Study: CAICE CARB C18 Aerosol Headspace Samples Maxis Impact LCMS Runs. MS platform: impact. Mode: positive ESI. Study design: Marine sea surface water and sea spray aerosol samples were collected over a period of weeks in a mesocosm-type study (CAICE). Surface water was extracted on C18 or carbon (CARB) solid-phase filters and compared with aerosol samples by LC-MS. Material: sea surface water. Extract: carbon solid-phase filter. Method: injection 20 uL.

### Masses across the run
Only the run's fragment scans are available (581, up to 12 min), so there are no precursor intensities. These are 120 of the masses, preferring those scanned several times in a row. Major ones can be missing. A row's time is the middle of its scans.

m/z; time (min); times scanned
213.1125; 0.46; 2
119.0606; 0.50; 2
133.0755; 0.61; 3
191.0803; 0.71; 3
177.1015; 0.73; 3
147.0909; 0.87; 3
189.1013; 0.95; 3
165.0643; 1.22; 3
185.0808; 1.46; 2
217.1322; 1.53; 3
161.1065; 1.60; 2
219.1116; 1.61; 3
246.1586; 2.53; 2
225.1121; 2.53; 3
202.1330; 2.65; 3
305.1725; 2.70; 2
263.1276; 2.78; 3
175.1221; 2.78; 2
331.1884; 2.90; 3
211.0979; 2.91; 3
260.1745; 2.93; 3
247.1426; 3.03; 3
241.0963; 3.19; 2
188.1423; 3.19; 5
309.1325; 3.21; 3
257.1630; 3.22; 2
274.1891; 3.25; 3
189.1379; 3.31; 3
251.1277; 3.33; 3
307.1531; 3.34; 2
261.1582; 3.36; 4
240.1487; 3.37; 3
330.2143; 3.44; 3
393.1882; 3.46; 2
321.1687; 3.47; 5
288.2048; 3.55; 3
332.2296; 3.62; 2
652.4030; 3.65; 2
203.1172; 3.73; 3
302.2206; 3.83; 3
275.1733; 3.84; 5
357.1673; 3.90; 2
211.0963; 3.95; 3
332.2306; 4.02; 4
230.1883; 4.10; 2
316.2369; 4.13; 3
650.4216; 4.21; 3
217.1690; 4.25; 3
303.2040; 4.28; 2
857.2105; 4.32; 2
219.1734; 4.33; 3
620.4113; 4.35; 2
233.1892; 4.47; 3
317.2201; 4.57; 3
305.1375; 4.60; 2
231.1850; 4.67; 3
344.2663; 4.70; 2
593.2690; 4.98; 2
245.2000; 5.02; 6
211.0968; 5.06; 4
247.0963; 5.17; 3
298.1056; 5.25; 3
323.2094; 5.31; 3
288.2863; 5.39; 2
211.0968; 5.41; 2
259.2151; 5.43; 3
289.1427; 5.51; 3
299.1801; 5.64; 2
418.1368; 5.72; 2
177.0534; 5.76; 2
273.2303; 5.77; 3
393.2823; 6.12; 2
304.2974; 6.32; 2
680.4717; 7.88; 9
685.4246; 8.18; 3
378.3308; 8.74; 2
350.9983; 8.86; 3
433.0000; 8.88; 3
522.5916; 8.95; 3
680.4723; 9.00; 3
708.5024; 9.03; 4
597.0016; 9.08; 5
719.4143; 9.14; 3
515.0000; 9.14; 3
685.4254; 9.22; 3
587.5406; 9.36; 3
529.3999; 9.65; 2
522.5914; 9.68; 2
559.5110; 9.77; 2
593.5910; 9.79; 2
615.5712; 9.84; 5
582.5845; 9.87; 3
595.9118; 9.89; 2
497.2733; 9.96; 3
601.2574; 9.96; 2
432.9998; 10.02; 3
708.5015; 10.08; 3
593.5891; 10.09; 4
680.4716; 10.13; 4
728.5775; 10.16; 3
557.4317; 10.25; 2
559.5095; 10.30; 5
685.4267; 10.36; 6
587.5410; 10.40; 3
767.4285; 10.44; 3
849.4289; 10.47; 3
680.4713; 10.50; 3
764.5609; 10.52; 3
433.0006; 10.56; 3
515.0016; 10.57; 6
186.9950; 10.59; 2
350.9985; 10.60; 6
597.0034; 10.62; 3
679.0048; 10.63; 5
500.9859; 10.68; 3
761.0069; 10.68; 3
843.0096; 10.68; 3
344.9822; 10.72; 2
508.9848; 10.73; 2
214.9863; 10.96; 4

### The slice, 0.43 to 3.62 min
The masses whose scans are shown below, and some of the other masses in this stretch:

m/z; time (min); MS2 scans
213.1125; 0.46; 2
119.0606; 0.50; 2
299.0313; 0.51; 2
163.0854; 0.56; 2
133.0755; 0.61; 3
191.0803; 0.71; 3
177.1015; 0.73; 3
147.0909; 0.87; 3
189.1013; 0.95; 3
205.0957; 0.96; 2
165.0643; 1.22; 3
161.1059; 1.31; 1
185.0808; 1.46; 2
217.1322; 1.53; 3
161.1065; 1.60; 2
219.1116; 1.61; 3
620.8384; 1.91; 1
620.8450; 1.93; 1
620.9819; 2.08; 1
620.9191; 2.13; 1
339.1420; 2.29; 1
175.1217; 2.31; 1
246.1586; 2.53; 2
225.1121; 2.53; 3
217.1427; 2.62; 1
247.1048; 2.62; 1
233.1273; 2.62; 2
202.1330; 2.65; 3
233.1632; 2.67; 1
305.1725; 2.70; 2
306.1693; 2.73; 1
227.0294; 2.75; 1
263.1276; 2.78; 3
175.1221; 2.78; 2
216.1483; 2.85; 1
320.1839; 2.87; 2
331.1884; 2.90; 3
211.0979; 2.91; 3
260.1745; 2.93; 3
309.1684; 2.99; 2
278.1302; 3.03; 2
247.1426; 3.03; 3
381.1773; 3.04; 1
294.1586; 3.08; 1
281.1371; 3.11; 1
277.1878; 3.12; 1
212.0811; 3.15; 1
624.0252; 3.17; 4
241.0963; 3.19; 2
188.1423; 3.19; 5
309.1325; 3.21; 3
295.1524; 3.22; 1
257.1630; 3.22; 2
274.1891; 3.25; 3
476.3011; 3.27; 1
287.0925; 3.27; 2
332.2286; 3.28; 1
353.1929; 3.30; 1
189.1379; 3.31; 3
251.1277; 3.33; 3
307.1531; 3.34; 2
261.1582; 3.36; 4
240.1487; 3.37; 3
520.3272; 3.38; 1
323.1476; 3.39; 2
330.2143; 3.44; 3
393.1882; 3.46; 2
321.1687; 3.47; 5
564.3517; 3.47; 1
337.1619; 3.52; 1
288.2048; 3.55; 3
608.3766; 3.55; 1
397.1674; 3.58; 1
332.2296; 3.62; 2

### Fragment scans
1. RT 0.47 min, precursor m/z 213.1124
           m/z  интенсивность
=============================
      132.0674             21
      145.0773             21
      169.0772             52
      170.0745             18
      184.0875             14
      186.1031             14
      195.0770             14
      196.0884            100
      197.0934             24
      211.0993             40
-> Likely formula C12H12N4 ([M+H]+, ion C12H13N4+).
Peak formulas, by exact mass: 145.0773: C9H9N2+ loss of C3H4N2; 169.0772: C11H9N2+ loss of CH4N2; 184.0875: C11H10N3+ loss of CH3N; 186.1031: C11H12N3+ loss of HCN; 196.0884: C12H10N3+ loss of NH3
Structure candidates for C12H12N4 [M+H]+, most likely first: NC1=CC=C2C(N)=CC=C3C(N)=CC=C1N23 7%; NC1=CC2=CC(N)=CC3=CC(N)=CC(=C1)N23 4%; not listed 89%

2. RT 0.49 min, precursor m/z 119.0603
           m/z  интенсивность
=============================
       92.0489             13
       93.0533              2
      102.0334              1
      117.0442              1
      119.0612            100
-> Likely formula C7H6N2 ([M+H]+, ion C7H7N2+).
Peak formulas, by exact mass: 92.0489: C6H6N+ loss of HCN; 102.0334: C7H4N+ loss of NH3; 119.0612: C7H7N2+ precursor
Structure candidates for C7H6N2 [M+H]+, most likely first: 4-Aminobenzonitrile, N#Cc1ccc(N)cc1 7%; 3-Aminobenzonitril, N#Cc1cccc(N)c1 4%; not listed 89%

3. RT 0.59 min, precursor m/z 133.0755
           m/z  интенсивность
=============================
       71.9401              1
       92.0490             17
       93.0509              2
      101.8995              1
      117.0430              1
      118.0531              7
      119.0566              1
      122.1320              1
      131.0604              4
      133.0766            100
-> The ion is C8H9N2+.
Peak formulas, by exact mass: 92.0490: C6H6N+ loss of C2H3N; 117.0430: C7H5N2+ loss of CH4; 133.0766: C8H9N2+ precursor

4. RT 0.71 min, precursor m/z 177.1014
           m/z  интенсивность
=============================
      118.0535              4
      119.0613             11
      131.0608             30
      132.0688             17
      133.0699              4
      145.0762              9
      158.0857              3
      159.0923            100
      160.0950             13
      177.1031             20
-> Likely formula C10H12N2O ([M+H]+, ion C10H13N2O+).
Peak formulas, by exact mass: 119.0613: C7H7N2+ loss of C3H6O; 131.0608: C8H7N2+ loss of C2H6O; 145.0762: C9H9N2+ loss of CH4O; 159.0923: C10H11N2+ loss of H2O; 177.1031: C10H13N2O+ precursor
Structure candidates for C10H12N2O [M+H]+, most likely first: 3-(1H-benzimidazol-2-yl)propan-1-ol, OCCCc1nc2ccccc2[nH]1 45%; not listed 55%

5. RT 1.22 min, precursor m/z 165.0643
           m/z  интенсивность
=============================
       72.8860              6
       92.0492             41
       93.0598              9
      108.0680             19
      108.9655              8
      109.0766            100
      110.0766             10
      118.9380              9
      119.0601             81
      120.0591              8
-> Likely formula C8H8N2O2 ([M+H]+, ion C8H9N2O2+).
Peak formulas, by exact mass: 92.0492: C6H6N+ loss of C2H3NO2; 109.0766: C6H9N2+ loss of C2O2; 119.0601: C7H7N2+ loss of CH2O2
Structure candidates for C8H8N2O2 [M+H]+, most likely first: N-(2-formamidophenyl)formamide, O=CNc1ccccc1NC=O 30%; Nc1ccccc1NC(=O)C=O (in silico) 7%; 3-hydroxy-3,4-dihydro-1H-quinoxalin-2-one, O=C1Nc2ccccc2NC1O 3%; not listed 60%

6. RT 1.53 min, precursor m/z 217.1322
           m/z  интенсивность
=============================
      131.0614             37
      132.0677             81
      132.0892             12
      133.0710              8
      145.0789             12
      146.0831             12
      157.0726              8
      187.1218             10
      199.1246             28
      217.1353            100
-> Likely formula C13H16N2O ([M+H]+, ion C13H17N2O+).
Peak formulas, by exact mass: 131.0614: C8H7N2+ loss of C5H10O; 187.1218: C12H15N2+ loss of CH2O; 199.1246: C13H15N2+ loss of H2O; 217.1353: C13H17N2O+ precursor

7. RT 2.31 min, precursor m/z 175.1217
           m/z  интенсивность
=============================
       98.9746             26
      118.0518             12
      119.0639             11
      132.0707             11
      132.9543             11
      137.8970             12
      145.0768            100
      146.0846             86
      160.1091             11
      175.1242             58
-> Likely formula C11H14N2 ([M+H]+, ion C11H15N2+).
Peak formulas, by exact mass: 145.0768: C9H9N2+ loss of C2H6; 175.1242: C11H15N2+ precursor

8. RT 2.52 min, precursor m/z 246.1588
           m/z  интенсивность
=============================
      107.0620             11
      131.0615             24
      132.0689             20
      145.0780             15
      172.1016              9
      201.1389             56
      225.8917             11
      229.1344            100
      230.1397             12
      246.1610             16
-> Tentative composition C14H20N3O+.
Peak formulas, by exact mass: 107.0620: C6H7N2+; 131.0615: C8H7N2+; 201.1389: C13H17N2+ loss of CH3NO; 229.1344: C14H17N2O+ loss of NH3; 246.1610: C14H20N3O+ precursor
Structure candidates for C14H19N3O [M+H]+, most likely first: NC(=O)CCCCCCc1nc2ccccc2[nH]1 (in silico) 15%; not listed 85%

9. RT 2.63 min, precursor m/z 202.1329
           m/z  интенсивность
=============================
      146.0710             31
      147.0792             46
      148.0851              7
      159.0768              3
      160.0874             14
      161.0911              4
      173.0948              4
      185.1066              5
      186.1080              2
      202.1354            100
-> Likely formula C12H15N3 ([M+H]+, ion C12H16N3+).
Peak formulas, by exact mass: 146.0710: C8H8N3+ loss of C4H8; 160.0874: C9H10N3+ loss of C3H6; 185.1066: C12H13N2+ loss of NH3; 202.1354: C12H16N3+ precursor
Structure candidates for C12H15N3 [M+H]+, most likely first: 7,8,9,10-tetrahydro-6H-azepino[1,2-a]benzimidazol-4-amine, Nc1cccc2c1nc1n2CCCCC1 24%; 7,8,9,10-tetrahydro-6H-azepino[1,2-a]benzimidazol-3-amine, Nc1ccc2c(c1)nc1n2CCCCC1 22%; Nc1ccc2nc3n(c2c1)CCCCC3 (in silico) 3%; not listed 51%

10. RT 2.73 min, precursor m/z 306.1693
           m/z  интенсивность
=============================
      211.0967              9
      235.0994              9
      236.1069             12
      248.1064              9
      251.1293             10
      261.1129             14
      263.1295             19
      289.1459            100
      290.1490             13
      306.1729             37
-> Likely formula C18H19N5 ([M+H]+, ion C18H20N5+).
Peak formulas, by exact mass: 211.0967: C12H11N4+ loss of C6H9N; 235.0994: C14H11N4+ loss of C4H9N; 251.1293: C15H15N4+ loss of C3H5N; 261.1129: C16H13N4+ loss of C2H7N; 263.1295: C16H15N4+ loss of C2H5N; 289.1459: C18H17N4+ loss of NH3; 306.1729: C18H20N5+ precursor

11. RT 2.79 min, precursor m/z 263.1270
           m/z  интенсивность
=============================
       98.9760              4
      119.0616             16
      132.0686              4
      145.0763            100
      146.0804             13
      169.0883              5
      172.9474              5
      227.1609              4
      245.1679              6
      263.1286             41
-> Tentative composition C16H15N4+. A better scan would help confirm this.
Peak formulas, by exact mass: 119.0616: C7H7N2+; 145.0763: C9H9N2+; 263.1286: C16H15N4+ precursor
Structure candidates for C16H14N4 [M+H]+, most likely first: 2-[2-(1H-benzimidazol-2-yl)ethyl]-1H-benzimidazole, c1ccc2[nH]c(CCc3nc4ccccc4[nH]3)nc2c1 27%; not listed 73%

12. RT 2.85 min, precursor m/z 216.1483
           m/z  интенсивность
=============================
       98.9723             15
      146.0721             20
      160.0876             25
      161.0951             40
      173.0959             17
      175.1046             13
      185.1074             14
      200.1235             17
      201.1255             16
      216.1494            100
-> Tentative composition C13H18N3+.

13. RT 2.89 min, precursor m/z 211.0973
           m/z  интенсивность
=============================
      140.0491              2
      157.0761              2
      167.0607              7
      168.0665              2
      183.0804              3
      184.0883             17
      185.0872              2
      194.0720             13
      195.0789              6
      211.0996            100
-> [M+H]+ of C12H10N4; a weak lead is 2,3-Phenazinediamine, Nc1cc2nc3ccccc3nc2cc1N or something close to it.
Peak formulas, by exact mass: 140.0491: C10H6N+ loss of C2H5N3; 157.0761: C10H9N2+ loss of C2H2N2; 167.0607: C11H7N2+ loss of CH4N2; 184.0883: C11H10N3+ loss of HCN; 194.0720: C12H8N3+ loss of NH3; 211.0996: C12H11N4+ precursor
Structure candidates for C12H10N4 [M+H]+, most likely first: 2,3-Phenazinediamine, Nc1cc2nc3ccccc3nc2cc1N 48%; phenazine-2,8-diamine, Nc1ccc2nc3ccc(N)cc3nc2c1 5%; phenazine-2,7-diamine, Nc1ccc2nc3cc(N)ccc3nc2c1 5%; phenazine-1,3-diamine, Nc1cc(N)c2nc3ccccc3nc2c1 3%; not listed 39%

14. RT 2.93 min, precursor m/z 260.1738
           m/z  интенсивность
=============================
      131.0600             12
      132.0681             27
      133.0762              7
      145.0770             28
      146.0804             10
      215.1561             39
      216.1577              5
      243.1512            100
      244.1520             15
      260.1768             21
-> Likely formula C15H21N3O ([M+H]+, ion C15H22N3O+).
Peak formulas, by exact mass: 131.0600: C8H7N2+; 133.0762: C8H9N2+; 145.0770: C9H9N2+; 215.1561: C14H19N2+ loss of CH3NO; 243.1512: C15H19N2O+ loss of NH3; 260.1768: C15H22N3O+ precursor
Structure candidates for C15H21N3O [M+H]+, most likely first: NC(=O)CCCCCCCc1nc2ccccc2[nH]1 (in silico) 18%; not listed 82%

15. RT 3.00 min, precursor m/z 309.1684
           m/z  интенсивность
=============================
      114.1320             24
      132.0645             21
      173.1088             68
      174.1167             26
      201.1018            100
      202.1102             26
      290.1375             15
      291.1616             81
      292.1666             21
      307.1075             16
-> Likely formula C18H20N4O ([M+H]+, ion C18H21N4O+). A better scan would help confirm this.
Peak formulas, by exact mass: 173.1088: C11H13N2+; 201.1018: C12H13N2O+; 291.1616: C18H19N4+ loss of H2O

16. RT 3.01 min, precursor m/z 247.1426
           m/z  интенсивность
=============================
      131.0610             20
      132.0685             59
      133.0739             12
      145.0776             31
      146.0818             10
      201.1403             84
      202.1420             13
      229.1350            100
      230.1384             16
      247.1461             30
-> The ion is C14H19N2O2+.
Peak formulas, by exact mass: 131.0610: C8H7N2+; 145.0776: C9H9N2+; 201.1403: C13H17N2+ loss of CH2O2; 229.1350: C14H17N2O+ loss of H2O; 247.1461: C14H19N2O2+ precursor

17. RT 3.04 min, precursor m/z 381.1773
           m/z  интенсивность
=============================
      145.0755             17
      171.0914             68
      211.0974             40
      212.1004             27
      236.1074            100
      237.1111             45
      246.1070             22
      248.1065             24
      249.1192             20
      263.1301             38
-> Tentative composition C22H25N2O4+. A better scan would help confirm this.
Peak formulas, by exact mass: 145.0755: C9H9N2+; 171.0914: C11H11N2+; 211.0974: C11H15O4+; 236.1074: C16H14NO+; 248.1065: C17H14NO+

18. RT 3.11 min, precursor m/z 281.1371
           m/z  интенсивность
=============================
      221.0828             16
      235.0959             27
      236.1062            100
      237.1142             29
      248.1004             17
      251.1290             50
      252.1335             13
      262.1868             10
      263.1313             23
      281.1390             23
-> Losses from the precursor: CH2O to 251.1290, C2H6O to 235.0959. Candidate ion formulas, none certain: C15H21O5+, score 0.53. The first would be C15H20O5 as [M+H]+. Assuming C15H21O5+: peaks explained: 251.1290 C14H19O4+, 237.1142 C13H17O4+, 235.0959 C13H15O4+, 221.0828 C12H13O4+.

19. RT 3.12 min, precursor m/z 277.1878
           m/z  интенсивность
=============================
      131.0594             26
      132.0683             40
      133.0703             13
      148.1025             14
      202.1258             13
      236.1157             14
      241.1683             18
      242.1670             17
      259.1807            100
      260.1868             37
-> Losses from the precursor: H2O to 259.1807, 2 H2O to 241.1683. Candidate ion formulas, none certain: C16H25N2O2+, score 0.79. The first would be C16H24N2O2 as [M+H]+. Assuming C16H25N2O2+: assigned ions: 259.1807 C16H23N2O+, 241.1683 C16H21N2+, 131.0594 C8H7N2+.

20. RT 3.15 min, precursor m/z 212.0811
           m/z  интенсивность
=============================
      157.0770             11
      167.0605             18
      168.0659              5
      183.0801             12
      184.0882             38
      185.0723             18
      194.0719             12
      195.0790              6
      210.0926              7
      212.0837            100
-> Likely formula C12H9N3O ([M+H]+, ion C12H10N3O+).
Peak formulas, by exact mass: 157.0770: C10H9N2+ loss of C2HNO; 167.0605: C11H7N2+ loss of CH3NO; 184.0882: C11H10N3+ loss of CO; 185.0723: C11H9N2O+ loss of HCN; 194.0719: C12H8N3+ loss of H2O; 212.0837: C12H10N3O+ precursor

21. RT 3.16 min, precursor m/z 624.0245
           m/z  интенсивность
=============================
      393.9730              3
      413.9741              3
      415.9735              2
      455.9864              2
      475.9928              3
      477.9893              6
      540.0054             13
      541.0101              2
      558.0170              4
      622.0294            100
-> Likely inorganic or metal-containing ion. A better scan would help confirm this.

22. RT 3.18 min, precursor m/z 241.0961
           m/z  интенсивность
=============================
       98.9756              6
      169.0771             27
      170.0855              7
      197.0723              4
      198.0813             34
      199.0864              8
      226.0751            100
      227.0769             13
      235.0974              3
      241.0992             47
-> Likely formula C14H12N2O2 ([M+H]+, ion C14H13N2O2+).
Peak formulas, by exact mass: 169.0771: C11H9N2+ loss of C3H4O2; 241.0992: C14H13N2O2+ precursor
Structure candidates for C14H12N2O2 [M+H]+, most likely first: 2-(1H-benzimidazol-2-yl)-6-methoxyphenol, COc1cccc(-c2nc3ccccc3[nH]2)c1O 22%; 4-(1H-benzimidazol-2-yl)-2-methoxyphenol, COc1cc(-c2nc3ccccc3[nH]2)ccc1O 12%; not listed 66%

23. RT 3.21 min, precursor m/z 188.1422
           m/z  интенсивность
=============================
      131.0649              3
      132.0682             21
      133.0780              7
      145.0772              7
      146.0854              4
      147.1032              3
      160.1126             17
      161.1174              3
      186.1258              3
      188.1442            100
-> Likely formula C13H17N ([M+H]+, ion C13H18N+).

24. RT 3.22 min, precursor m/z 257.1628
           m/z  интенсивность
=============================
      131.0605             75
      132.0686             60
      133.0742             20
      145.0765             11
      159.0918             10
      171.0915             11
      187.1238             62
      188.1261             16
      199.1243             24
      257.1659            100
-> Likely formula C16H20N2O ([M+H]+, ion C16H21N2O+).
Peak formulas, by exact mass: 131.0605: C8H7N2+; 145.0765: C9H9N2+; 159.0918: C10H11N2+ loss of C6H10O; 171.0915: C11H11N2+ loss of C5H10O; 187.1238: C12H15N2+ loss of C4H6O; 199.1243: C13H15N2+ loss of C3H6O; 257.1659: C16H21N2O+ precursor

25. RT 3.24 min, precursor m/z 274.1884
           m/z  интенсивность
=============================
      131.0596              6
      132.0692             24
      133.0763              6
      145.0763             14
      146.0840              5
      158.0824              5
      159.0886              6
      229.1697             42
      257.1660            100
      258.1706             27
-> Comes out with scan 24, and the two masses fit one molecule, C16H20N2O, as [M+H]+ there and [M+NH4]+ here. So this ion is probably C16H24N3O+.
Peak formulas, by exact mass: 131.0596: C8H7N2+; 133.0763: C8H9N2+; 145.0763: C9H9N2+; 229.1697: C15H21N2+ loss of CH3NO; 257.1660: C16H21N2O+ loss of NH3
Structure candidates for C16H23N3O [M+H]+, most likely first: NC(=O)CCCCCCCCc1nc2ccccc2[nH]1 (in silico) 16%; not listed 84%

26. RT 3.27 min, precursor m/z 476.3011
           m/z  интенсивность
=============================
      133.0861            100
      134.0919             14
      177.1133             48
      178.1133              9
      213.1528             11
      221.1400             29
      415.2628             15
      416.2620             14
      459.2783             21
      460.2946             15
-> Likely decaethylene glycol, OCCOCCOCCOCCOCCOCCOCCOCCOCCOCCO (C20H42O11, [M+NH4]+).
Peak formulas, by exact mass: 133.0861: C6H13O3+ (piece *CCOCCOCCO); 177.1133: C8H17O4+ (piece *CCOCCOCCOCCO); 221.1400: C10H21O5+ (piece *CCOCCOCCOCCOCCO); 459.2783: C20H43O11+ loss of NH3
Structure candidates for C20H42O11 [M+NH4]+, most likely first: decaethylene glycol, OCCOCCOCCOCCOCCOCCOCCOCCOCCOCCO 85%; not listed 15%

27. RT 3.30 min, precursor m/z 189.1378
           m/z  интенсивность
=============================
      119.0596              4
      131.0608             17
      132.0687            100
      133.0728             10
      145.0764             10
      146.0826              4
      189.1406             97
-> [M+H]+ of C12H16N2; a weak lead is 2-pentyl-1H-benzimidazole, CCCCCc1nc2ccccc2[nH]1 or something close to it.
Peak formulas, by exact mass: 119.0596: C7H7N2+ loss of C5H10; 131.0608: C8H7N2+ loss of C4H10; 145.0764: C9H9N2+ loss of C3H8; 189.1406: C12H17N2+ precursor
Structure candidates for C12H16N2 [M+H]+, most likely first: 2-pentyl-1H-benzimidazole, CCCCCc1nc2ccccc2[nH]1 30%; 2-(3-methylbutyl)-1H-benzimidazole, CC(C)CCc1nc2ccccc2[nH]1 6%; not listed 64%

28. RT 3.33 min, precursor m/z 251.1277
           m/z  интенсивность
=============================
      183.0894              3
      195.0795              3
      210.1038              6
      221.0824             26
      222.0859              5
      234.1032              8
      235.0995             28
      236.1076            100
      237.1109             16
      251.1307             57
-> The ion is C15H15N4+.
Peak formulas, by exact mass: 210.1038: C13H12N3+ loss of C2H3N; 221.0824: C13H9N4+ loss of C2H6; 234.1032: C15H12N3+ loss of NH3; 235.0995: C14H11N4+ loss of CH4; 251.1307: C15H15N4+ precursor

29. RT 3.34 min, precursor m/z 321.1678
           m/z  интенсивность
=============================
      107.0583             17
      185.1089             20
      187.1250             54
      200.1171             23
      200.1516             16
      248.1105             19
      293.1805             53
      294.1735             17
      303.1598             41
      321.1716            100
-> Losses from the precursor: H2O to 303.1598.

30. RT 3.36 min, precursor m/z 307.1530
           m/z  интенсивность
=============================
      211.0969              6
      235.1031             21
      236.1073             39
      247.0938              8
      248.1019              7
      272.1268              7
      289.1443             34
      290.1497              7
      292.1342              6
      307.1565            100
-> Losses from the precursor: H2O to 289.1443.

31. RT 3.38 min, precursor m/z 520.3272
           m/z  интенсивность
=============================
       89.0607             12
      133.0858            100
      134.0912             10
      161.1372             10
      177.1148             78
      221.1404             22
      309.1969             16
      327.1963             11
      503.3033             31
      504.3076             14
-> Tentative composition C22H50NO12+.
Peak formulas, by exact mass: 89.0607: C4H9O2+; 133.0858: C6H13O3+; 503.3033: C22H47O12+ loss of NH3

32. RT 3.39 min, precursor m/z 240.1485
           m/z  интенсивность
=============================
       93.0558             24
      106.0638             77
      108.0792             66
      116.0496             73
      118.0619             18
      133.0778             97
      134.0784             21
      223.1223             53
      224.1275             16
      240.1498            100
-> C15H17N3, [M+H]+: Ditolylguanidine or an isomer (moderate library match). c1ccc(C)c(N=C(N)Nc2ccccc2C)c1.
Peak formulas, by exact mass: 106.0638: C7H8N+; 108.0792: C7H10N+; 116.0496: C8H6N+; 133.0778: C8H9N2+; 223.1223: C15H15N2+ loss of NH3; 240.1498: C15H18N3+ precursor

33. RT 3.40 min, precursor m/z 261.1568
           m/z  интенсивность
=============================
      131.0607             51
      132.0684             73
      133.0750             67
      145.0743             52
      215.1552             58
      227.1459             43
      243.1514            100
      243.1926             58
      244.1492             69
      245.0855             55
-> Tentative composition C15H21N2O2+. A better scan would help confirm this. Some main peaks are unassigned, so the spectrum may be mixed.

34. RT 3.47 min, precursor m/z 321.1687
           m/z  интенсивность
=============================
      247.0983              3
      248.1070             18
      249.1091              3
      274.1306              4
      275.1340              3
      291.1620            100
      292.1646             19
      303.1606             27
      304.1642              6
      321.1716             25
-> Likely metal adduct ion.

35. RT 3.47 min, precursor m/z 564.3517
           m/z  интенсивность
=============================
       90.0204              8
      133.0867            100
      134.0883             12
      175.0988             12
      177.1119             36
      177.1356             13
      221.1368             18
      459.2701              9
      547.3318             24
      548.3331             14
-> Likely dodecaethylene glycol, OCCOCCOCCOCCOCCOCCOCCOCCOCCOCCOCCOCCO (C24H50O13, [M+NH4]+).
Peak formulas, by exact mass: 133.0867: C6H13O3+ (piece *CCOCCOCCO); 177.1119: C8H17O4+ (piece *CCOCCOCCOCCO); 221.1368: C10H21O5+ (piece *CCOCCOCCOCCOCCO); 547.3318: C24H51O13+ loss of NH3; 548.3331: C23H50NO13+ loss of CH4
Structure candidates for C24H50O13 [M+NH4]+, most likely first: dodecaethylene glycol, OCCOCCOCCOCCOCCOCCOCCOCCOCCOCCOCCOCCO 85%; not listed 15%

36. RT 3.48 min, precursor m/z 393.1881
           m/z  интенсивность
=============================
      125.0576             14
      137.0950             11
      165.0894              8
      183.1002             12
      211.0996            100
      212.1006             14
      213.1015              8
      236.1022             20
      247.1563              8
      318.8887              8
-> Tentative composition C21H29O7+. A better scan would help confirm this. Some main peaks are unassigned, so the spectrum may be mixed.

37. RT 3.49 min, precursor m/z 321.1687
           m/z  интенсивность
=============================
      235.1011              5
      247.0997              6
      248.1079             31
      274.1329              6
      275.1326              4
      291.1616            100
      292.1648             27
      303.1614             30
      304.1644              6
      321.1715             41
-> Likely metal adduct ion.

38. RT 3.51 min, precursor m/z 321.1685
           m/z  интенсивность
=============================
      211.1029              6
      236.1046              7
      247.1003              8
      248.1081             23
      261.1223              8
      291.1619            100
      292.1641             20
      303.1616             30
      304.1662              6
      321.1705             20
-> Likely metal adduct ion.

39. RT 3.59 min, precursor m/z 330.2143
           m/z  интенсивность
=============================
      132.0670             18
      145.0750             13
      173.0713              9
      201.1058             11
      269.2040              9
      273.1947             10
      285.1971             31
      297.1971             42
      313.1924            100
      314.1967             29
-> Candidate ion formulas, none certain: C19H28N3O2+, score 0.16.

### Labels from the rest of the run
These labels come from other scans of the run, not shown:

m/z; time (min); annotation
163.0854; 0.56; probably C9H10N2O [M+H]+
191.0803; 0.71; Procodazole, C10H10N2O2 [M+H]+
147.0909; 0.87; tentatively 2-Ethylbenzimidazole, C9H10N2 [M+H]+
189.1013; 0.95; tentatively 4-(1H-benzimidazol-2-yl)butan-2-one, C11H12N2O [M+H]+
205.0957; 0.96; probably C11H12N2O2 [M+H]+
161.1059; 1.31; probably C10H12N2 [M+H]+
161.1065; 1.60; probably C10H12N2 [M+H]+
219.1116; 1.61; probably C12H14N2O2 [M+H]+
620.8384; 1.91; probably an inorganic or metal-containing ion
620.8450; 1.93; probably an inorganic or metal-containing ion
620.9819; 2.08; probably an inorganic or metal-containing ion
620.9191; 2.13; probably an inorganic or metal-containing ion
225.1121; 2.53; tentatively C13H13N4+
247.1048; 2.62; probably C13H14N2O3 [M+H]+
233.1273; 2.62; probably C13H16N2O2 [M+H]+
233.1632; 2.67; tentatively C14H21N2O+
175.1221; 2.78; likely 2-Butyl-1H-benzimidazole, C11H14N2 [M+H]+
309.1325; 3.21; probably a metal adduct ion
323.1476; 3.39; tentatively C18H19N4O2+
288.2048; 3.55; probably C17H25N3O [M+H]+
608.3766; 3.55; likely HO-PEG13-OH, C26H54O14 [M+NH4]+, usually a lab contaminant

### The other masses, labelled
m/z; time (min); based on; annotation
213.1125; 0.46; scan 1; probably C12H12N4 [M+H]+
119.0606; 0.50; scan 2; probably C7H6N2 [M+H]+
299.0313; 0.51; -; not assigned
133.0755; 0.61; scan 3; C8H9N2+
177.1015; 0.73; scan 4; probably C10H12N2O [M+H]+
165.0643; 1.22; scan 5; probably C8H8N2O2 [M+H]+
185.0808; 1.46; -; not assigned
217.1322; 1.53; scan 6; probably C13H16N2O [M+H]+
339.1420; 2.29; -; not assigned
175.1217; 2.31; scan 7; probably C11H14N2 [M+H]+
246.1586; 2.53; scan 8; tentatively C14H20N3O+
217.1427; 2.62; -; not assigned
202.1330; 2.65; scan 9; probably C12H15N3 [M+H]+
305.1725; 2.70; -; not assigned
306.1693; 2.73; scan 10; probably C18H19N5 [M+H]+
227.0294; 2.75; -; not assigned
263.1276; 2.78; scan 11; tentatively C16H15N4+
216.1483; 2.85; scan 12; tentatively C13H18N3+
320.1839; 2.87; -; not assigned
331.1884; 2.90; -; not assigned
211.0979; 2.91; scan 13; tentatively 2,3-Phenazinediamine or an isomer, C12H10N4 [M+H]+
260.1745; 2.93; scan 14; probably C15H21N3O [M+H]+
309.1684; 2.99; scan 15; probably C18H20N4O [M+H]+
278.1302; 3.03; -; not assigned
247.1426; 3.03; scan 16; C14H19N2O2+
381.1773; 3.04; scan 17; tentatively C22H25N2O4+
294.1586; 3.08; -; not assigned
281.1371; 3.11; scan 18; not assigned
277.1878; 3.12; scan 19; not assigned
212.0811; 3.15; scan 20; probably C12H9N3O [M+H]+
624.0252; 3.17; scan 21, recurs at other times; probably an inorganic or metal-containing ion (perhaps background, or a peak's tail)
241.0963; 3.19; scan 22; probably C14H12N2O2 [M+H]+
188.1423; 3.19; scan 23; probably C13H17N [M+H]+
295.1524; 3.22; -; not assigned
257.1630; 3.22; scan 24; probably C16H20N2O [M+H]+
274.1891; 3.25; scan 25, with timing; probably [M+NH4]+ of the molecule that gives 257.1630 (C16H20N2O)
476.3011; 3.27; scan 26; likely decaethylene glycol, C20H42O11 [M+NH4]+, usually a lab contaminant
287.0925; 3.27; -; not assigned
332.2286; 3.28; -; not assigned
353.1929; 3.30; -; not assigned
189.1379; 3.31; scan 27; tentatively 2-pentyl-1H-benzimidazole or an isomer, C12H16N2 [M+H]+
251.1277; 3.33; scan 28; C15H15N4+
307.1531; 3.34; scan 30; not assigned
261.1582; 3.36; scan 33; tentatively C15H21N2O2+ (the spectrum may be mixed)
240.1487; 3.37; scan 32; tentatively Ditolylguanidine or an isomer, C15H17N3 [M+H]+, usually a lab contaminant
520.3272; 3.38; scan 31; tentatively C22H50NO12+, in a PEG-type series, so probably a contaminant
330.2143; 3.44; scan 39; not assigned
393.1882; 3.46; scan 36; tentatively C21H29O7+ (the spectrum may be mixed)
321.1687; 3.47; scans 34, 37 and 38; probably a metal adduct ion
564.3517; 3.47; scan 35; likely dodecaethylene glycol, C24H50O13 [M+NH4]+, usually a lab contaminant
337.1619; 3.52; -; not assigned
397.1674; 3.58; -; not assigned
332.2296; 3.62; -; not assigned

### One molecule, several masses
- At 3.22 min, 2 masses probably come from one molecule, C16H20N2O: 257.1630 [M+H]+ and 274.1891 [M+NH4]+.